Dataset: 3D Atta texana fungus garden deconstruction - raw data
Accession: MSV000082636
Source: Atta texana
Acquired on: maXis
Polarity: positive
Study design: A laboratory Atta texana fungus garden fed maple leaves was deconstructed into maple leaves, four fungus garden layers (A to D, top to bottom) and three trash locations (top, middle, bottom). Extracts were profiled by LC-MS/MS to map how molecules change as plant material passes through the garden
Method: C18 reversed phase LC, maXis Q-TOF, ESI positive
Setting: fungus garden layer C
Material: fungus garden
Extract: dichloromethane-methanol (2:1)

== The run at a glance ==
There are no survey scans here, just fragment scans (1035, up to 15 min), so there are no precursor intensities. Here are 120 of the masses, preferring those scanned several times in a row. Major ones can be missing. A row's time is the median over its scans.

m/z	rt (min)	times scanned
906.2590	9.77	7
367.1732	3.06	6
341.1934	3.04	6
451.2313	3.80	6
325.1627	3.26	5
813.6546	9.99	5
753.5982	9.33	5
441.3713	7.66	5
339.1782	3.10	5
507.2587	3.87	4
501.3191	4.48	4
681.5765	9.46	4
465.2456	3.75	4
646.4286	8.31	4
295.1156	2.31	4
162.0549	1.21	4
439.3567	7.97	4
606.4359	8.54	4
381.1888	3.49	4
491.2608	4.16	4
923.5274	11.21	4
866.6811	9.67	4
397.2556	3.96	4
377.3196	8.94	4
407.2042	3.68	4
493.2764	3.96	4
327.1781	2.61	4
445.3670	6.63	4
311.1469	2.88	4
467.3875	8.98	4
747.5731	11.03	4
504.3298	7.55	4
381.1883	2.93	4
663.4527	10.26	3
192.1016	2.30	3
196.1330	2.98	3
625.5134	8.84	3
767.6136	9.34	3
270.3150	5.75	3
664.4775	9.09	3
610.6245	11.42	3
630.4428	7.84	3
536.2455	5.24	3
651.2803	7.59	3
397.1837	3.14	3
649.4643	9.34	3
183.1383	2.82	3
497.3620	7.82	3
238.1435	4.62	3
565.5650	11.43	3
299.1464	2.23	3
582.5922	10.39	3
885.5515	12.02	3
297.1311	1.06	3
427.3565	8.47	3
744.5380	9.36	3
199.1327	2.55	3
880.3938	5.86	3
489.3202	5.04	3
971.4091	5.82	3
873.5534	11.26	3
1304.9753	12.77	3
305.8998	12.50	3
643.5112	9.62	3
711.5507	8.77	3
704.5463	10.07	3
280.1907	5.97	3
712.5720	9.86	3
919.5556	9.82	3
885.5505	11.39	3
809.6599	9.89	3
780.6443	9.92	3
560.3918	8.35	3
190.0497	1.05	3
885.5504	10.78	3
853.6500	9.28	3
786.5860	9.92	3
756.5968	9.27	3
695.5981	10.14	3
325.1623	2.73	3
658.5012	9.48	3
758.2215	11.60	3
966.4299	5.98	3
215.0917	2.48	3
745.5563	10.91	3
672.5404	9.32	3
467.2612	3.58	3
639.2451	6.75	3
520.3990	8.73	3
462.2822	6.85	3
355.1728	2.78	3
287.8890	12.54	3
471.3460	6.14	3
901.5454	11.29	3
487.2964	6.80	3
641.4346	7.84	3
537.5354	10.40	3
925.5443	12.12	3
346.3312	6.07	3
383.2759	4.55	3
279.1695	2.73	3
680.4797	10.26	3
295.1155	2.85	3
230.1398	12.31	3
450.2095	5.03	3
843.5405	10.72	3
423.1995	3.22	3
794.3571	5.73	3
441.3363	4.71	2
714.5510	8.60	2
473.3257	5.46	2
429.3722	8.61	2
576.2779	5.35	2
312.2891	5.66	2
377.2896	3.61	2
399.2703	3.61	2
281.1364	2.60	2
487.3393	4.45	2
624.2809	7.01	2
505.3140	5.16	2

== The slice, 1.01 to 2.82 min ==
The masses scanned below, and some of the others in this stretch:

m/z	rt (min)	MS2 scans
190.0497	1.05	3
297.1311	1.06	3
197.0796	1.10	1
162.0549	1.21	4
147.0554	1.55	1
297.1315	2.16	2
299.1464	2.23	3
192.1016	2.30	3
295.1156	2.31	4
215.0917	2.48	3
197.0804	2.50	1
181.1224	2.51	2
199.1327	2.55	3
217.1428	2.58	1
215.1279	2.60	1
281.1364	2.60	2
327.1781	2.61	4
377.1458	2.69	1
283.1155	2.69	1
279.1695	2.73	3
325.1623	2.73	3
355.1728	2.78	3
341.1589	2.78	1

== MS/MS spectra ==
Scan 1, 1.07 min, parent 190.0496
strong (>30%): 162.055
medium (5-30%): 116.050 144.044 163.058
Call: Likely Kynurenic acid, O=C(O)c1cc(=O)c2ccccc2[nH]1 (C10H7NO3, [M+H]+). Class: Quinolines and derivatives.
Structure candidates for C10H7NO3 [M+H]+, most likely first:
- Kynurenic acid, O=C(O)c1cc(=O)c2ccccc2[nH]1, p=0.80
- 8-hydroxy-2-quinolinecarboxylic acid, O=C(O)c1ccc2cccc(O)c2n1, p=0.05
- other, p=0.15
Peak formulas, by exact mass:
- 162.055 C9H8NO2+ (loss of CO)
- 144.044 C9H6NO+ (loss of CH2O2)
- 116.050 C8H6N+ (loss of C2H2O3)

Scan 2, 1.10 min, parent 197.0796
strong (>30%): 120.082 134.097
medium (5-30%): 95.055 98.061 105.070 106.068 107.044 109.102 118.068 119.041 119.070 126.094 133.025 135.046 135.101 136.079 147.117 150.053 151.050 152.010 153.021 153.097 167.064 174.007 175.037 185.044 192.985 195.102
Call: Small ions: 119.070 C5H11O3+, 109.102 C8H13+, 105.070 C8H9+.

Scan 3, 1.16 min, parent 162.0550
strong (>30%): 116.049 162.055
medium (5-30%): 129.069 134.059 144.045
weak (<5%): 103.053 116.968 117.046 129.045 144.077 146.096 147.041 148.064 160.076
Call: Likely formula C9H7NO2 ([M+H]+, ion C9H8NO2+). This scan alone may not settle the call.
Peak formulas, by exact mass:
- 162.055 C9H8NO2+ (precursor)
- 134.059 C8H8NO+ (loss of CO)
- 116.049 C8H6N+ (loss of CH2O2)

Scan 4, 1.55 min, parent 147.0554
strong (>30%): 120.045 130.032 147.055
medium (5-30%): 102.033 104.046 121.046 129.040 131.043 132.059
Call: Likely formula C8H6N2O ([M+H]+, ion C8H7N2O+).

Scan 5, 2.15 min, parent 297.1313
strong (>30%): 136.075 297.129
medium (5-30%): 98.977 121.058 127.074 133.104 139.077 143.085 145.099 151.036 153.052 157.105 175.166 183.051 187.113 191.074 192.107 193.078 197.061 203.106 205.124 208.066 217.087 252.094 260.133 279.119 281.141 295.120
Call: Small ions: 143.085 C11H11+.

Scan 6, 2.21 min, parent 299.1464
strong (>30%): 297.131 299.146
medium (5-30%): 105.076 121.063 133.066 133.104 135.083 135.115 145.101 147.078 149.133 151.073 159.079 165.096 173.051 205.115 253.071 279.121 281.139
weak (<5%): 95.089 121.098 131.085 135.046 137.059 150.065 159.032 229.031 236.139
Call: Tentative composition C13H24NaO6+. This scan alone may not settle the call.

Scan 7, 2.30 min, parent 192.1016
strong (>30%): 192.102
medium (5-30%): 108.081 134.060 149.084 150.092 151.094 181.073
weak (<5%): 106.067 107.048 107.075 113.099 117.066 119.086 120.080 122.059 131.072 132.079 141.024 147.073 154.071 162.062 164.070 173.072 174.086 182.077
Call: Composition C11H14NO2+; not identified further. This scan alone may not settle the call.
Peak formulas, by exact mass:
- 192.102 C11H14NO2+ (precursor)
- 164.070 C9H10NO2+ (loss of C2H4)
- 150.092 C9H12NO+ (loss of C2H2O)
- 149.084 C9H11NO+•
- 134.060 C8H8NO+ (loss of C3H6O)
- 122.059 C7H8NO+ (loss of C4H6O)
- 120.080 C8H10N+ (loss of C3H4O2)
- 119.086 C9H11+ (loss of C2H3NO2)
- 108.081 C7H10N+ (loss of C4H4O2)

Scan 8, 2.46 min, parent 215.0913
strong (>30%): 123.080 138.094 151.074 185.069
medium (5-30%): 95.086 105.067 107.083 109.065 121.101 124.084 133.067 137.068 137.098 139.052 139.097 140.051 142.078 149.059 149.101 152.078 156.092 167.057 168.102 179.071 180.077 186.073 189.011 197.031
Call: Tentative composition C10H15O5+. This scan alone may not settle the call.

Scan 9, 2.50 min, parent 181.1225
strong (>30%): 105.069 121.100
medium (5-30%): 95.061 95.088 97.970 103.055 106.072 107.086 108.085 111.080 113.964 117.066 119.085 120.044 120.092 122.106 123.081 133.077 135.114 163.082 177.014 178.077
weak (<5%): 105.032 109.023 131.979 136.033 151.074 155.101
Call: Composition C11H17O2+; not identified further. This scan alone may not settle the call.
Peak formulas, by exact mass:
- 123.081 C8H11O+ (loss of C3H6O)
- 121.100 C9H13+ (loss of C2H4O2)
- 119.085 C9H11+ (loss of C2H6O2)
- 111.080 C7H11O+ (loss of C4H6O)
- 107.086 C8H11+ (loss of C3H6O2)
- 105.069 C8H9+ (loss of C3H8O2)
- 103.055 C8H7+

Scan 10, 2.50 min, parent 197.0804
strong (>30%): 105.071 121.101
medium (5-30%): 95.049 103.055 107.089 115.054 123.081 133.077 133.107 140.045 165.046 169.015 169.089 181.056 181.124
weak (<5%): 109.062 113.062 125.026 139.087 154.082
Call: [M+H]+ of C10H12O4; best candidate, uncertain: Cantharidin, CC12C(=O)OC(=O)C1(C)C1CCC2O1.
Structure candidates for C10H12O4 [M+H]+, most likely first:
- Cantharidin, CC12C(=O)OC(=O)C1(C)C1CCC2O1, p=0.57
- CC1CC2OC(=O)C3=COCC1(O)C32, p=0.05
- other, p=0.38
Peak formulas, by exact mass:
- 123.081 C8H11O+ (loss of C2H2O3)
- 115.054 C9H7+
- 95.049 C6H7O+ (loss of C4H6O3)

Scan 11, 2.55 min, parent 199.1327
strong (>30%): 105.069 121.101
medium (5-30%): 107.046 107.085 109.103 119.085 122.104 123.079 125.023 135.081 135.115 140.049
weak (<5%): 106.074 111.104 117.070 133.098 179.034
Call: Composition C11H19O3+; not identified further. This scan alone may not settle the call.
Peak formulas, by exact mass:
- 135.081 C9H11O+
- 121.101 C9H13+ (loss of C2H6O3)
- 119.085 C9H11+
- 117.070 C9H9+
- 107.085 C8H11+ (loss of C3H8O3)
- 105.069 C8H9+

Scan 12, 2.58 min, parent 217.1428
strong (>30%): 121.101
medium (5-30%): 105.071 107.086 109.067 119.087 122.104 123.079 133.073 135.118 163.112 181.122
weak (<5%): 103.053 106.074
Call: Composition C11H21O4+; not identified further. Another ion of the same compound would help confirm this.
Peak formulas, by exact mass:
- 181.122 C11H17O2+ (loss of 2 H2O)
- 163.112 C11H15O+ (loss of 3 H2O)
- 135.118 C10H15+
- 121.101 C9H13+
- 107.086 C8H11+
- 103.053 C8H7+

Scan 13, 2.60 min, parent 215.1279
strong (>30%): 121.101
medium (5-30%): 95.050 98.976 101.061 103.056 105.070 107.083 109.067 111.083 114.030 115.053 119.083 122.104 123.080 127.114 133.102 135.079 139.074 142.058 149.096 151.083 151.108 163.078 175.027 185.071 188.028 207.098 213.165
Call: Likely formula C11H18O4 ([M+H]+, ion C11H19O4+).
Peak formulas, by exact mass:
- 149.096 C10H13O+
- 123.080 C8H11O+ (loss of C3H8O3)
- 121.101 C9H13+ (loss of C2H6O4)
- 115.053 C9H7+
- 105.070 C8H9+
- 95.050 C6H7O+ (loss of C5H12O3)

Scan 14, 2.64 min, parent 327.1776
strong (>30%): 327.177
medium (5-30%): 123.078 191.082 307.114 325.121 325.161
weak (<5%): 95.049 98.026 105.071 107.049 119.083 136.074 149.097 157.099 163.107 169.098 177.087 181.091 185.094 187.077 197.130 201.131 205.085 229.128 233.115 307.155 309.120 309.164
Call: Small ions: 149.097 C10H13O+, 107.049 C7H7O+, 95.049 C6H7O+.

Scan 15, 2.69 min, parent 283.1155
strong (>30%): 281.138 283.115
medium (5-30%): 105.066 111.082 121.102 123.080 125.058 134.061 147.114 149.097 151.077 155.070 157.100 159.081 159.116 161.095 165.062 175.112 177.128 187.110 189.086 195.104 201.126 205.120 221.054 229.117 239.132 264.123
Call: Small ions: 159.116 C12H15+, 155.070 C8H11O3+, 121.102 C9H13+.

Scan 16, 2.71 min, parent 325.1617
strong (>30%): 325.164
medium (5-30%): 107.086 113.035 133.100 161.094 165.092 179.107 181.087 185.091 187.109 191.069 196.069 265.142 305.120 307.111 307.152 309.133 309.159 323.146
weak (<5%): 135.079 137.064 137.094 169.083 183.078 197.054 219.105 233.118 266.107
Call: Tentative composition C15H26NaO6+.

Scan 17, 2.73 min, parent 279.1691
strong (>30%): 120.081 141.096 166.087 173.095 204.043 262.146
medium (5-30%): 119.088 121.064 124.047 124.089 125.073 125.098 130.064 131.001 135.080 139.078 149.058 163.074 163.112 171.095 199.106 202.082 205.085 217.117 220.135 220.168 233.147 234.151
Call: Composition C15H23N2O3+; not identified further. This scan alone may not settle the call.

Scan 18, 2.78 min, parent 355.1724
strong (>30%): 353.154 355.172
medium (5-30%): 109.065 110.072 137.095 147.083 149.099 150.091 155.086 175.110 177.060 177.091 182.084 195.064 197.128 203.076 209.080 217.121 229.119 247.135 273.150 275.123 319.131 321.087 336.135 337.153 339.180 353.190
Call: Losses from the precursor: C6H12O6 to 175.110. Small ions: 155.086 C12H11+, 109.065 C7H9O+.

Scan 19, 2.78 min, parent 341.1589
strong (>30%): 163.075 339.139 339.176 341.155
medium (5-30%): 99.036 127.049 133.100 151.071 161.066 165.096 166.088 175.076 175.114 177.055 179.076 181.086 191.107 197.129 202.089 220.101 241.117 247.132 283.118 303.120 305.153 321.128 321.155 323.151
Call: Small ions: 133.100 C10H13+, 127.049 C5H7N2O2+.

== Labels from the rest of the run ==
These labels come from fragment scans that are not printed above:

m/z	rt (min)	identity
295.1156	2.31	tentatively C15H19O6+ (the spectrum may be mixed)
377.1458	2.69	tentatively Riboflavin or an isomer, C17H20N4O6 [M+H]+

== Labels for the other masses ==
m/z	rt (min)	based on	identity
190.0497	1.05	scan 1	likely Kynurenic acid, C10H7NO3 [M+H]+
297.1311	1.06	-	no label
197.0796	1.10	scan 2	no label
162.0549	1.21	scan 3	probably C9H7NO2 [M+H]+
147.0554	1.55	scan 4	probably C8H6N2O [M+H]+
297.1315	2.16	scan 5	no label
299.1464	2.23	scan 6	tentatively C13H24NaO6+
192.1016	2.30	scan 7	probably C11H14NO2+
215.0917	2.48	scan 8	tentatively C10H15O5+
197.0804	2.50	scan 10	tentatively Cantharidin, C10H12O4 [M+H]+
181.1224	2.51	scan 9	probably C11H17O2+
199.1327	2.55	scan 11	probably C11H19O3+
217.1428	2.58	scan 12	probably C11H21O4+
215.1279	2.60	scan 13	probably C11H18O4 [M+H]+
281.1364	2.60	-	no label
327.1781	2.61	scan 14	no label
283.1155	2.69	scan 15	no label
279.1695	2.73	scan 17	probably C15H23N2O3+
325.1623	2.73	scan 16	tentatively C15H26NaO6+
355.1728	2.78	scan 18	no label
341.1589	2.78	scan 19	no label